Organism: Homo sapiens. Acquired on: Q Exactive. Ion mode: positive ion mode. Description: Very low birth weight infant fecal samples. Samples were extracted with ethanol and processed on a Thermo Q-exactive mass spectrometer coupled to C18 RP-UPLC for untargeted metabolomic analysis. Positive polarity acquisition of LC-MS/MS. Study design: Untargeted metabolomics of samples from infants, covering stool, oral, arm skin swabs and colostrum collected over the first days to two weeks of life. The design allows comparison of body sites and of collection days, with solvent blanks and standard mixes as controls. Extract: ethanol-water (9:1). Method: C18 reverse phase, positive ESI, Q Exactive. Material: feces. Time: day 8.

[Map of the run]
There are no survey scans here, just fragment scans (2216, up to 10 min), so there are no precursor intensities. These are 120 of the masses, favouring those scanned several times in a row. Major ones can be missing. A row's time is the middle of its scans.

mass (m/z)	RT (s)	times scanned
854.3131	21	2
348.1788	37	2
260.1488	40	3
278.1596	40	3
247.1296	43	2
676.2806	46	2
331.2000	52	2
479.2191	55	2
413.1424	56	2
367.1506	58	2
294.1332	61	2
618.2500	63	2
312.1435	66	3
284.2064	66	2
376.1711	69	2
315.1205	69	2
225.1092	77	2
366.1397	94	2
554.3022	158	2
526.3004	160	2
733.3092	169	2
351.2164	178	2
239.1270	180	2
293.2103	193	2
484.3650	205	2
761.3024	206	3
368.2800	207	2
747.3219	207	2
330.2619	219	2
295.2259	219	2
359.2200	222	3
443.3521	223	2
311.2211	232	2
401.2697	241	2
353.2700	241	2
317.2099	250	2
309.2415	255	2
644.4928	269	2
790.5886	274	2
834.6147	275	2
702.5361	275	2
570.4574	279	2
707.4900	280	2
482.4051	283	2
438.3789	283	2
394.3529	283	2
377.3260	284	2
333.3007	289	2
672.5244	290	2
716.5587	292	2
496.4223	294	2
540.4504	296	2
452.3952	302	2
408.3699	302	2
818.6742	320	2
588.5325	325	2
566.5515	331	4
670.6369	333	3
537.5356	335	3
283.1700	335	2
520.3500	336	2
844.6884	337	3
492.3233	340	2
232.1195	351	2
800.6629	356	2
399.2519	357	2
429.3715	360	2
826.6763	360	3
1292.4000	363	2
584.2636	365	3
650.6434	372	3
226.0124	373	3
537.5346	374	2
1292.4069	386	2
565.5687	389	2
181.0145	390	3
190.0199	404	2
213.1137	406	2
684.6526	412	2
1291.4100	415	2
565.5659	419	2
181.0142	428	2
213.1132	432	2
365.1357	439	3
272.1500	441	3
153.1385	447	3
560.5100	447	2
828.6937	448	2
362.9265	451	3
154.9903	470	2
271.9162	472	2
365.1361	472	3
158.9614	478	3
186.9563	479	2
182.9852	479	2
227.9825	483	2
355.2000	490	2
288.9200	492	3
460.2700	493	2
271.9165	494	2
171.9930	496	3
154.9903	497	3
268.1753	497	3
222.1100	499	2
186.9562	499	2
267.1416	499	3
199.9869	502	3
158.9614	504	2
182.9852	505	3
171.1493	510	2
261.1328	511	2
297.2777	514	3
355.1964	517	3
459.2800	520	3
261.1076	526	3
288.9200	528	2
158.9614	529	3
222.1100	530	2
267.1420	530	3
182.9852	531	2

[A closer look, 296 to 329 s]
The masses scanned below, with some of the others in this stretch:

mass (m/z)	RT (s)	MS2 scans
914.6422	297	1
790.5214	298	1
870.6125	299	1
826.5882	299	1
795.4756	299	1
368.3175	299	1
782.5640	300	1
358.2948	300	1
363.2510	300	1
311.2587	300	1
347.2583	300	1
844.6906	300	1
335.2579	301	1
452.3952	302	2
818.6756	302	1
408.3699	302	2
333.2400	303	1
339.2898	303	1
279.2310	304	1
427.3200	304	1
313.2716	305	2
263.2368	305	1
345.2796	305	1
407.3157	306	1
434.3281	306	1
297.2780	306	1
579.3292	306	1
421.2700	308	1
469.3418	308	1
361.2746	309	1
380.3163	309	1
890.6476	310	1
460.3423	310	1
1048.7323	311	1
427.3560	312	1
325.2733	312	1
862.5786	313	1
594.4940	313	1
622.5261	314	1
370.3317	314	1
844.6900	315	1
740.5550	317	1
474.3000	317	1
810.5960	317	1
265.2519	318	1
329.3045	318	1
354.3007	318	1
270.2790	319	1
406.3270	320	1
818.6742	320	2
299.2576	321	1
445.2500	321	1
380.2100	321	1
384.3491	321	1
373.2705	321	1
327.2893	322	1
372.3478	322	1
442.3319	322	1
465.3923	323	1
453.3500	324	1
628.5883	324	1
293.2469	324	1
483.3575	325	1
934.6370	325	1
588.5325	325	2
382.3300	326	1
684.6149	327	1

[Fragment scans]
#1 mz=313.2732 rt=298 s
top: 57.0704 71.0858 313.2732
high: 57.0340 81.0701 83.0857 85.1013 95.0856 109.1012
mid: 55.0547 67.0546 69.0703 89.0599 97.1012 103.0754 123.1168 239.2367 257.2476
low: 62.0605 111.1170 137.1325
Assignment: The ion is C19H37O3+. Estimated probability 1.00. Likely class: Glycerolipids. Possibly formed in the source.
Annotated peaks: 313.2732 = precursor | 257.2476 = C16H33O2+ loss of C3H4O | 239.2367 = C16H31O+ loss of C3H6O2 | 137.1325 = C10H17+ loss of C9H20O3 | 123.1168 = C9H15+ loss of C10H22O3 | 111.1170 = C8H15+ | 109.1012 = C8H13+ | 103.0754 = C5H11O2+ | 97.1012 = C7H13+ | 95.0856 = C7H11+ | 85.1013 = C6H13+ | 83.0857 = C6H11+ | 81.0701 = C6H9+ | 71.0858 = C5H11+ | 69.0703 = C5H9+ | 67.0546 = C5H7+ | 57.0704 = C4H9+ | 57.0340 = C3H5O+ | 55.0547 = C4H7+

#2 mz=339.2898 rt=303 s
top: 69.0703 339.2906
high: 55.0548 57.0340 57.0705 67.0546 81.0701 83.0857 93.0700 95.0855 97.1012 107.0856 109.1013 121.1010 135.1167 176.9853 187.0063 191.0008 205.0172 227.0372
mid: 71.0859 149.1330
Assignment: The ion is C21H39O3+. Estimated probability 1.00. Likely class: Glycerolipids.
Annotated peaks: 339.2906 = precursor | 149.1330 = C11H17+ loss of C10H22O3 | 135.1167 = C10H15+ | 121.1010 = C9H13+ | 109.1013 = C8H13+ | 107.0856 = C8H11+ | 97.1012 = C7H13+ | 95.0855 = C7H11+ | 93.0700 = C7H9+ | 83.0857 = C6H11+ | 81.0701 = C6H9+ | 71.0859 = C5H11+ | 69.0703 = C5H9+ | 67.0546 = C5H7+ | 57.0705 = C4H9+ | 57.0340 = C3H5O+ | 55.0548 = C4H7+

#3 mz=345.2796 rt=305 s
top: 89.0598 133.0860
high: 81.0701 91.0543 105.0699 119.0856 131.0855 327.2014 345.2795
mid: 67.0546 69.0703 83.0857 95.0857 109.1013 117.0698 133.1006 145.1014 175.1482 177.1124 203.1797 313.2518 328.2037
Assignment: Best ion formula, uncertain: C23H37O2+. Estimated probability 0.86.
Annotated peaks: 345.2795 = precursor | 313.2518 = C22H33O+ loss of CH4O | 203.1797 = C15H23+ loss of C8H14O2 | 175.1482 = C13H19+ loss of C10H18O2 | 145.1014 = C11H13+ | 133.1006 = C10H13+ | 131.0855 = C10H11+ | 119.0856 = C9H11+ | 117.0698 = C9H9+ | 109.1013 = C8H13+ | 105.0699 = C8H9+ | 95.0857 = C7H11+ | 91.0543 = C7H7+ | 83.0857 = C6H11+ | 81.0701 = C6H9+ | 69.0703 = C5H9+ | 67.0546 = C5H7+

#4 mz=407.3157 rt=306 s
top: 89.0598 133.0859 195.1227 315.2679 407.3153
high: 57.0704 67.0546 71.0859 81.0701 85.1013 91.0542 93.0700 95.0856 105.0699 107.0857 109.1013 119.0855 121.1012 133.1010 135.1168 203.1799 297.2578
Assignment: Best ion formula, uncertain: C25H43O4+. Estimated probability 0.80.
Annotated peaks: 407.3153 = precursor | 315.2679 = C22H35O+ loss of C3H8O3 | 297.2578 = C22H33+ | 203.1799 = C15H23+ | 135.1168 = C10H15+ | 133.1010 = C10H13+ | 121.1012 = C9H13+ | 119.0855 = C9H11+ | 109.1013 = C8H13+ | 107.0857 = C8H11+ | 105.0699 = C8H9+ | 95.0856 = C7H11+ | 93.0700 = C7H9+ | 91.0542 = C7H7+ | 85.1013 = C6H13+ | 81.0701 = C6H9+ | 71.0859 = C5H11+ | 67.0546 = C5H7+ | 57.0704 = C4H9+

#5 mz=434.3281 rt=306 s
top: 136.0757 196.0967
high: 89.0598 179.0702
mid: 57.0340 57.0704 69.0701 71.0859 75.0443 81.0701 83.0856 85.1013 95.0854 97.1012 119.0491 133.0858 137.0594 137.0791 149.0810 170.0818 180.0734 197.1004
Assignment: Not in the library, but it fragments like Phe-C17:0 (CCCCCCCCCCCCCCCCC(=O)NC(Cc1ccccc1)C(=O)O) offset by +15.9949 = +O. That gives C26H43NO4 ([M+H]+). Treat the relationship as a lead only.
Annotated peaks: 196.0967 = C10H14NO3+ | 179.0702 = C10H11O3+ | 137.0594 = C8H9O2+ | 136.0757 = C8H10NO+ | 119.0491 = C8H7O+ | 95.0854 = C7H11+ | 85.1013 = C6H13+ | 83.0856 = C6H11+ | 81.0701 = C6H9+ | 71.0859 = C5H11+ | 69.0701 = C5H9+ | 57.0704 = C4H9+

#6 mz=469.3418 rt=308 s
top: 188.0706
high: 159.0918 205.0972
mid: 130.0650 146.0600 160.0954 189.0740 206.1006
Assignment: C29H45N2O3+; most likely C29H44N2O3 as [M+H]+. No structure assigned. Estimated probability 0.98. Likely class: Carboxylic acids and derivatives.
Annotated peaks: 205.0972 = C11H13N2O2+ | 188.0706 = C11H10NO2+ | 159.0918 = C10H11N2+ | 146.0600 = C9H8NO+ | 130.0650 = C9H8N+

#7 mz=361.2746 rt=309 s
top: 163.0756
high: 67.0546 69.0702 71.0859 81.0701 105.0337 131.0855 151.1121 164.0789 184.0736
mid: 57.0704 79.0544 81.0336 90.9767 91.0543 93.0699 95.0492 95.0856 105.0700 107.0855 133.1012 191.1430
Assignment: Best ion formula, uncertain: C23H37O3+. Estimated probability 0.84.
Annotated peaks: 191.1430 = C13H19O+ loss of C10H18O2 | 163.0756 = C10H11O2+ loss of C13H26O | 151.1121 = C10H15O+ | 133.1012 = C10H13+ | 131.0855 = C10H11+ | 107.0855 = C8H11+ | 105.0700 = C8H9+ | 105.0337 = C7H5O+ | 95.0856 = C7H11+ | 95.0492 = C6H7O+ | 93.0699 = C7H9+ | 91.0543 = C7H7+ | 81.0701 = C6H9+ | 81.0336 = C5H5O+ | 79.0544 = C6H7+ | 71.0859 = C5H11+ | 69.0702 = C5H9+ | 67.0546 = C5H7+ | 57.0704 = C4H9+

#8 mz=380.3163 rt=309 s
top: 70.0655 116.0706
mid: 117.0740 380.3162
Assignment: A weak lead: FA 18:2 amide of valine, C23H41NO3, [M+H]+. Estimated probability 0.59.
Annotated peaks: 380.3162 = precursor | 116.0706 = C5H10NO2+ | 70.0655 = C4H8N+

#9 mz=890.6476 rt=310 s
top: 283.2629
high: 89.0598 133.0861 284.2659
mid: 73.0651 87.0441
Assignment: [M+NH4]+ of C44H88O16; probably CCCCCCCCCCCCCCCC(=O)OCCOCCOCCOCCOCCOCCOCCOCCOCCOCCOCCOCCOCCOCCO or a near isomer. Estimated probability 0.73.
Annotated peaks: 283.2629 = C18H35O2+ | 133.0861 = C6H13O3+ | 89.0598 = C4H9O2+ | 87.0441 = C4H7O2+ | 73.0651 = C4H9O+

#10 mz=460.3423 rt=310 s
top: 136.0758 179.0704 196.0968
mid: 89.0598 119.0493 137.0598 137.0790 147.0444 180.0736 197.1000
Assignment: Level 3: related to FA 19:1 amide of phenylalanine, with +O (+15.9949 Da). Likely C28H45NO4, observed as [M+H]+. Reads as an extra oxygen (hydroxylated or oxidized form). The link is tentative.
Annotated peaks: 196.0968 = C10H14NO3+ | 179.0704 = C10H11O3+ | 147.0444 = C9H7O2+ | 137.0598 = C8H9O2+ | 136.0758 = C8H10NO+ | 119.0493 = C8H7O+

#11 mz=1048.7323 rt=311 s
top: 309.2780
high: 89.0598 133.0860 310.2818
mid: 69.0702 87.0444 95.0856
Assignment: Best ion formula, uncertain: C52H106NO19+. Estimated probability 0.69.
Candidates for C52H102O19 [M+NH4]+, with the chance of each: CCCCCCCCC=CCCCCCCCC(=O)OCCOCCOCCOCCOCCOCCOCCOCCOCCOCCOCCOCCOCCOCCOCCOCCOCCO (in silico): 0.19 | something else: 0.81
Annotated peaks: 309.2780 = C20H37O2+ | 133.0860 = C6H13O3+ | 95.0856 = C7H11+ | 89.0598 = C4H9O2+ | 87.0444 = C4H7O2+ | 69.0702 = C5H9+

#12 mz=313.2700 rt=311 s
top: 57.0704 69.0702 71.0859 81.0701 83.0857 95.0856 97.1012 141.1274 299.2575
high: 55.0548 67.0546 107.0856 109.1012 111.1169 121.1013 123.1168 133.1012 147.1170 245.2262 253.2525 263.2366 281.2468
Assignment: By mass alone: 111.1169 C8H15+, 109.1012 C8H13+, 107.0856 C8H11+, 97.1012 C7H13+, 95.0856 C7H11+, 83.0857 C6H11+, 81.0701 C6H9+, 71.0859 C5H11+, 69.0702 C5H9+, 67.0546 C5H7+, 57.0704 C4H9+, 55.0548 C4H7+.

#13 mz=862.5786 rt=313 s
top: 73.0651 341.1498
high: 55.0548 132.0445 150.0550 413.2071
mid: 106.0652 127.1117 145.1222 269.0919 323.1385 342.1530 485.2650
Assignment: By mass alone: 106.0652 C7H8N+, 55.0548 C4H7+.

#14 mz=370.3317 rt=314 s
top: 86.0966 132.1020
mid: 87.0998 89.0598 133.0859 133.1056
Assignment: C22H44NO3+; most likely C22H43NO3 as [M+H]+. No structure assigned. Estimated probability 0.99. Likely class: Carboxylic acids and derivatives.
Annotated peaks: 132.1020 = C6H14NO2+ | 86.0966 = C5H12N+

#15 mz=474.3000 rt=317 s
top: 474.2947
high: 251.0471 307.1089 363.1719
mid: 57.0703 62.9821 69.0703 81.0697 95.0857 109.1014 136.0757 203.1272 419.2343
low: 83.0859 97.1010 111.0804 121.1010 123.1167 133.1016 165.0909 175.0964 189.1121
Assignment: By mass alone: 133.1016 C10H13+, 123.1167 C9H15+, 121.1010 C9H13+, 109.1014 C8H13+, 97.1010 C7H13+, 95.0857 C7H11+, 83.0859 C6H11+, 81.0697 C6H9+, 69.0703 C5H9+, 57.0703 C4H9+.

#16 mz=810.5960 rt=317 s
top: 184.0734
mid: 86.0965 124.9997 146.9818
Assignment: C46H85NO8P+; most likely C46H84NO8P as [M+H]+. No structure assigned. Estimated probability 0.93. Likely class: Glycerophospholipids.
Annotated peaks: 184.0734 = C5H15NO4P+ | 124.9997 = C2H6O4P+ | 86.0965 = C5H12N+

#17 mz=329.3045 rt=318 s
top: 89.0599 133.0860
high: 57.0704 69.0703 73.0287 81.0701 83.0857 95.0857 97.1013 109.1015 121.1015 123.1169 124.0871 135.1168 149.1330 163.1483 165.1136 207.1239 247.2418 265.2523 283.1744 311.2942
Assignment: C20H41O3+; most likely C20H40O3 as [M+H]+. No structure assigned. Estimated probability 0.92.
Candidates for C20H40O3 [M+H]+, with the chance of each: ethyl 10-hydroxyoctadecanoate, CCCCCCCCC(O)CCCCCCCCC(=O)OCC: 0.09 | ethyl 9-hydroxyoctadecanoate, CCCCCCCCCC(O)CCCCCCCC(=O)OCC: 0.08 | ethyl 11-hydroxyoctadecanoate, CCCCCCCC(O)CCCCCCCCCC(=O)OCC: 0.06 | something else: 0.77
Annotated peaks: 311.2942 = C20H39O2+ loss of H2O | 265.2523 = C18H33O+ | 247.2418 = C18H31+ | 163.1483 = C12H19+ | 149.1330 = C11H17+ | 135.1168 = C10H15+ | 123.1169 = C9H15+ | 121.1015 = C9H13+ | 109.1015 = C8H13+ | 97.1013 = C7H13+ | 95.0857 = C7H11+ | 83.0857 = C6H11+ | 81.0701 = C6H9+ | 73.0287 = C3H5O2+ | 69.0703 = C5H9+ | 57.0704 = C4H9+

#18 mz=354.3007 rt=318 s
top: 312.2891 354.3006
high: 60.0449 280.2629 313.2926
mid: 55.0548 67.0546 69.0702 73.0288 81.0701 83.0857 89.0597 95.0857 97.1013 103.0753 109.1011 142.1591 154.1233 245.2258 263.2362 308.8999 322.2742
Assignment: C21H40NO3+; most likely C21H39NO3 as [M+H]+. No structure assigned. Estimated probability 0.76. Likely class: Fatty Acyls.
Candidates, with the chance of each: methyl 10-acetamido-9-hydroxyoctadecanoate, CCCCCCCCC(NC(C)=O)C(O)CCCCCCCC(=O)OC as [M+H-H2O]+: 0.18 | CCCCCCCCC1N=C(C)OC1CCCCCCCC(=O)OC as [M+H]+: 0.08 | methyl 8-[(2S,3R)-1-acetyl-3-octylaziridin-2-yl]octanoate, CCCCCCCCC1C(CCCCCCCC(=O)OC)N1C(C)=O as [M+H]+: 0.07 | CCCCCCCCC1OC(C)=NC1CCCCCCCC(=O)OC as [M+H]+: 0.06 | something else: 0.61
Annotated peaks: 354.3006 = precursor | 322.2742 = C20H36NO2+ loss of CH4O | 312.2891 = C19H38NO2+ loss of C2H2O | 280.2629 = C18H34NO+ loss of C3H6O2 | 263.2362 = C18H31O+ loss of C3H9NO2 | 245.2258 = C18H29+ | 154.1233 = C9H16NO+ | 142.1591 = C9H20N+ | 109.1011 = C8H13+ | 103.0753 = C5H11O2+ | 97.1013 = C7H13+ | 95.0857 = C7H11+ | 83.0857 = C6H11+ | 81.0701 = C6H9+ | 73.0288 = C3H5O2+ | 69.0702 = C5H9+ | 67.0546 = C5H7+ | 60.0449 = C2H6NO+ | 55.0548 = C4H7+

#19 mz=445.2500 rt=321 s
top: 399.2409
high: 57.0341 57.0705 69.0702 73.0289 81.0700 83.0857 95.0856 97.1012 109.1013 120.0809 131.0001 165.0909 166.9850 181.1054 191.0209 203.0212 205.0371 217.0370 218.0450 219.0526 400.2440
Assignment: By mass alone: 120.0809 C8H10N+, 109.1013 C8H13+, 97.1012 C7H13+, 95.0856 C7H11+, 83.0857 C6H11+, 81.0700 C6H9+, 73.0289 C3H5O2+, 69.0702 C5H9+, 57.0705 C4H9+, 57.0341 C3H5O+. Often a marker: 120.0809 (phenylalanine immonium); isomers are possible.

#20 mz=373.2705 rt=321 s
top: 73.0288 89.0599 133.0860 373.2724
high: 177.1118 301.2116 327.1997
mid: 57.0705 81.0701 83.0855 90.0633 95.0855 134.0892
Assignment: Comes out with scan 17, and the two masses fit one molecule, C20H40O3, as [M+H]+ there and [M+2Na-H]+ here. Going by this scan only: Best ion formula, uncertain: C22H38NaO3+. This ion alone may not settle the call. Estimated probability 0.85.
Annotated peaks: 373.2724 = precursor | 95.0855 = C7H11+ | 83.0855 = C6H11+ | 81.0701 = C6H9+ | 73.0288 = C3H5O2+ | 57.0705 = C4H9+

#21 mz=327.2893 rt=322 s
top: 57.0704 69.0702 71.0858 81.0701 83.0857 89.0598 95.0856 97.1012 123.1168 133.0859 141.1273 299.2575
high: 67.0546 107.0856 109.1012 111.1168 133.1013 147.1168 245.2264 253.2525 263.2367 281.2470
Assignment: C20H39O3+; most likely C20H38O3 as [M+H]+. No structure assigned. Estimated probability 0.95.
Candidates for C20H38O3 [M+H]+, with the chance of each: ethyl 10-oxooctadecanoate, CCCCCCCCC(=O)CCCCCCCCC(=O)OCC: 0.24 | something else: 0.76
Annotated peaks: 299.2575 = C18H35O3+ loss of C2H4 | 281.2470 = C18H33O2+ loss of C2H6O | 263.2367 = C18H31O+ | 253.2525 = C17H33O+ loss of C3H6O2 | 245.2264 = C18H29+ | 147.1168 = C11H15+ | 141.1273 = C9H17O+ loss of C11H22O2 | 133.1013 = C10H13+ | 123.1168 = C9H15+ | 111.1168 = C8H15+ | 109.1012 = C8H13+ | 107.0856 = C8H11+ | 97.1012 = C7H13+ | 95.0856 = C7H11+ | 83.0857 = C6H11+ | 81.0701 = C6H9+ | 71.0858 = C5H11+ | 69.0702 = C5H9+ | 67.0546 = C5H7+ | 57.0704 = C4H9+

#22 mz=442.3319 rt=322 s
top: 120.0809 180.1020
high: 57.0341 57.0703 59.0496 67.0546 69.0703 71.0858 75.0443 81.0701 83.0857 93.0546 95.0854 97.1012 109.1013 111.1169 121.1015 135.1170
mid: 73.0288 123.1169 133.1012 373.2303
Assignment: Best ion formula, uncertain: C28H44NO3+. Estimated probability 0.83.
Annotated peaks: 180.1020 = C10H14NO2+ | 135.1170 = C10H15+ | 133.1012 = C10H13+ | 123.1169 = C9H15+ | 121.1015 = C9H13+ | 120.0809 = C8H10N+ | 111.1169 = C8H15+ | 109.1013 = C8H13+ | 97.1012 = C7H13+ | 95.0854 = C7H11+ | 93.0546 = C3H9O3+ | 83.0857 = C6H11+ | 81.0701 = C6H9+ | 75.0443 = C3H7O2+ | 73.0288 = C3H5O2+ | 71.0858 = C5H11+ | 69.0703 = C5H9+ | 67.0546 = C5H7+ | 59.0496 = C3H7O+ | 57.0703 = C4H9+ | 57.0341 = C3H5O+

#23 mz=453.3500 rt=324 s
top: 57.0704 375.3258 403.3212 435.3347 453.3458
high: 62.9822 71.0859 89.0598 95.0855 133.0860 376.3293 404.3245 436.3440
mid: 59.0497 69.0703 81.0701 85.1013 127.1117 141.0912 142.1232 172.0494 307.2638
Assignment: By mass alone: 142.1232 C8H16NO+, 95.0855 C7H11+, 89.0598 C4H9O2+, 85.1013 C6H13+, 81.0701 C6H9+, 71.0859 C5H11+, 69.0703 C5H9+, 59.0497 C3H7O+, 57.0704 C4H9+. Often a marker: 89.0598 (polyethylene glycol unit); isomers are possible.

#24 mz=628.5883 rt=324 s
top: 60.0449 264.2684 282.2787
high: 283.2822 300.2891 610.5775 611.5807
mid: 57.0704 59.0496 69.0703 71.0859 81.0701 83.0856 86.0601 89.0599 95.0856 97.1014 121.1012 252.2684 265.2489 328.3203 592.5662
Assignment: The ion is C38H78NO5+. Estimated probability 1.00. Likely class: Sphingolipids.
Annotated peaks: 610.5775 = C38H76NO4+ loss of H2O | 592.5662 = C38H74NO3+ loss of 2 H2O | 328.3203 = C20H42NO2+ | 300.2891 = C18H38NO2+ | 282.2787 = C18H36NO+ | 264.2684 = C18H34N+ | 252.2684 = C17H34N+ | 121.1012 = C9H13+ | 97.1014 = C7H13+ | 95.0856 = C7H11+ | 86.0601 = C4H8NO+ | 83.0856 = C6H11+ | 81.0701 = C6H9+ | 71.0859 = C5H11+ | 69.0703 = C5H9+ | 60.0449 = C2H6NO+ | 59.0496 = C3H7O+ | 57.0704 = C4H9+

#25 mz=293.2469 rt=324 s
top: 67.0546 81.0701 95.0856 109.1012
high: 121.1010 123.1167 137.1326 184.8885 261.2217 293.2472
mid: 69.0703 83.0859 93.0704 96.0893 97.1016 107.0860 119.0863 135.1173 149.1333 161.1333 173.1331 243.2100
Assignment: A weak lead: FA 18:3 methyl ester, C19H32O2, [M+H]+. Estimated probability 0.84.
Annotated peaks: 293.2472 = precursor | 261.2217 = C18H29O+ loss of CH4O | 243.2100 = C18H27+ | 161.1333 = C12H17+ loss of C7H16O2 | 149.1333 = C11H17+ loss of C8H16O2 | 137.1326 = C10H17+ loss of C9H16O2 | 135.1173 = C10H15+ loss of C9H18O2 | 123.1167 = C9H15+ loss of C10H18O2 | 121.1010 = C9H13+ loss of C10H20O2 | 119.0863 = C9H11+ loss of C10H22O2 | 109.1012 = C8H13+ loss of C11H20O2 | 107.0860 = C8H11+ loss of C11H22O2 | 97.1016 = C7H13+ loss of C12H20O2 | 95.0856 = C7H11+ loss of C12H22O2 | 93.0704 = C7H9+ | 83.0859 = C6H11+ | 81.0701 = C6H9+ | 69.0703 = C5H9+ | 67.0546 = C5H7+

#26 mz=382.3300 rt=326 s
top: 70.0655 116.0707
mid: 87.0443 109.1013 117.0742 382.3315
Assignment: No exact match. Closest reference: a known compound, CCCCCCCCCCCCCCCCCC(=O)NC(CC(C)C)C(=O)O ([M+H]+ 398.3629), shifted by -16.0313 (-CH4). Likely C23H43NO3, observed as [M+H]+.
Annotated peaks: 382.3315 = precursor | 116.0707 = C5H10NO2+ | 109.1013 = C8H13+ | 70.0655 = C4H8N+

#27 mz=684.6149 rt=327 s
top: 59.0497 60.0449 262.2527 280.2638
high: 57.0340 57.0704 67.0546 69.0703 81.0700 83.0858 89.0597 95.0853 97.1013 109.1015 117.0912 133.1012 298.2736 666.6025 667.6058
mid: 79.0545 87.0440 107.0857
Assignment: Best ion formula, uncertain: C41H82NO6+. Estimated probability 0.51.
Annotated peaks: 666.6025 = C41H80NO5+ loss of H2O | 298.2736 = C18H36NO2+ | 280.2638 = C18H34NO+ | 262.2527 = C18H32N+ | 133.1012 = C10H13+ | 117.0912 = C6H13O2+ | 109.1015 = C8H13+ | 107.0857 = C8H11+ | 97.1013 = C7H13+ | 95.0853 = C7H11+ | 87.0440 = C4H7O2+ | 83.0858 = C6H11+ | 81.0700 = C6H9+ | 79.0545 = C6H7+ | 69.0703 = C5H9+ | 67.0546 = C5H7+ | 60.0449 = C2H6NO+ | 59.0497 = C3H7O+ | 57.0704 = C4H9+ | 57.0340 = C3H5O+

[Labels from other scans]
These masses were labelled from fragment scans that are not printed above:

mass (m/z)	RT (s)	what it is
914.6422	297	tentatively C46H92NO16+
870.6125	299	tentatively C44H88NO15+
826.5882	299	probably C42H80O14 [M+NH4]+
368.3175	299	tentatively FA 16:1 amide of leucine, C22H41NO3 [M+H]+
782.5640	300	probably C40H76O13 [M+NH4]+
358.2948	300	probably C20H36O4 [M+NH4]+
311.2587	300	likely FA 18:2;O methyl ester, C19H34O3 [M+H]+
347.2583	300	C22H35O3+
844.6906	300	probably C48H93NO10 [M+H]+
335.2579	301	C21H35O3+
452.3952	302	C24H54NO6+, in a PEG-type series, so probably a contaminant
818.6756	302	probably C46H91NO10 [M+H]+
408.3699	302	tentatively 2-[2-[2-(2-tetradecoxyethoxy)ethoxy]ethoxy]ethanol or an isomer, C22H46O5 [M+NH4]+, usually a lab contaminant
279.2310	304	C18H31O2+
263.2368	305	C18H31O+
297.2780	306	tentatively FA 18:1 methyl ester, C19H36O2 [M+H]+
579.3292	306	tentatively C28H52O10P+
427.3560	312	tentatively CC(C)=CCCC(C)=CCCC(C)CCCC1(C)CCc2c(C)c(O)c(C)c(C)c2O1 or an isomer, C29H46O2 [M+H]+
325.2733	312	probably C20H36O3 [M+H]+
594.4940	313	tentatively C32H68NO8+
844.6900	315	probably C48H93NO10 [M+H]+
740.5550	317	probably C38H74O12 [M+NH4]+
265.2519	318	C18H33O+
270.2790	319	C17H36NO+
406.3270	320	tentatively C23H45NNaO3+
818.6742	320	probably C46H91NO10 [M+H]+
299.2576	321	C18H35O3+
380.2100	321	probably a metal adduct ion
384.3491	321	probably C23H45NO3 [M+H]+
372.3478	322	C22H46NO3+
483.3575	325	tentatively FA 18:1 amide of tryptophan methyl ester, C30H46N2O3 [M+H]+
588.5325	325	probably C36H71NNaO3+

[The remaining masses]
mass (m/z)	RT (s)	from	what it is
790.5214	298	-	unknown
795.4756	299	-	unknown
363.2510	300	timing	probably [M+Na]+ of the molecule that gives 358.2948 (C20H36O4)
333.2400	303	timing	probably [M+Na]+ of the molecule that gives 311.2587 (likely FA 18:2;O methyl ester)
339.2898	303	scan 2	C21H39O3+
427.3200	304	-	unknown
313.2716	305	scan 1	C19H37O3+
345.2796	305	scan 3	tentatively C23H37O2+
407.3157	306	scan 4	tentatively C25H43O4+
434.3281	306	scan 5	probably C26H43NO4 [M+H]+
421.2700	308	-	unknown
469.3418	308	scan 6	probably C29H44N2O3 [M+H]+
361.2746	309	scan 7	tentatively C23H37O3+
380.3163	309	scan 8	tentatively FA 18:2 amide of valine, C23H41NO3 [M+H]+
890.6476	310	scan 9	likely CCCCCCCCCCCCCCCC(=O)OCCOCCOCCOCCOCCOCCOCCOCCOCCOCCOCCOCCOCCOCCO or an isomer, C44H88O16 [M+NH4]+, usually a lab contaminant
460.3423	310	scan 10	probably C28H45NO4 [M+H]+
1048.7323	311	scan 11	tentatively C52H106NO19+
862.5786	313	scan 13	unknown
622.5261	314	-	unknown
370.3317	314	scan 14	probably C22H43NO3 [M+H]+
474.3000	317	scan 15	unknown
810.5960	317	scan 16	probably C46H84NO8P [M+H]+
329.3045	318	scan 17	probably C20H40O3 [M+H]+
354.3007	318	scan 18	probably C21H39NO3 [M+H]+
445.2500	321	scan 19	unknown
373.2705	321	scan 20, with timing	tentatively C22H38NaO3+, though it may just be [M+2Na-H]+ of the molecule that gives 329.3045 (C20H40O3)
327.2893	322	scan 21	probably C20H38O3 [M+H]+
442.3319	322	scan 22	tentatively C28H44NO3+
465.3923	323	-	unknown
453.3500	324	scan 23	unknown
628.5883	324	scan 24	C38H78NO5+
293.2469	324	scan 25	tentatively FA 18:3 methyl ester, C19H32O2 [M+H]+
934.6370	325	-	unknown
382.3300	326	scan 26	probably C23H43NO3 [M+H]+
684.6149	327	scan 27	tentatively C41H82NO6+

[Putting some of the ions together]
- At 300 s, 2 masses probably come from one molecule, C20H36O4: 358.2948 [M+NH4]+ and 363.2510 [M+Na]+.
- At 300 s, 2 masses probably come from one molecule, likely FA 18:2;O methyl ester (C19H34O3): 311.2587 [M+H]+ and 333.2400 [M+Na]+.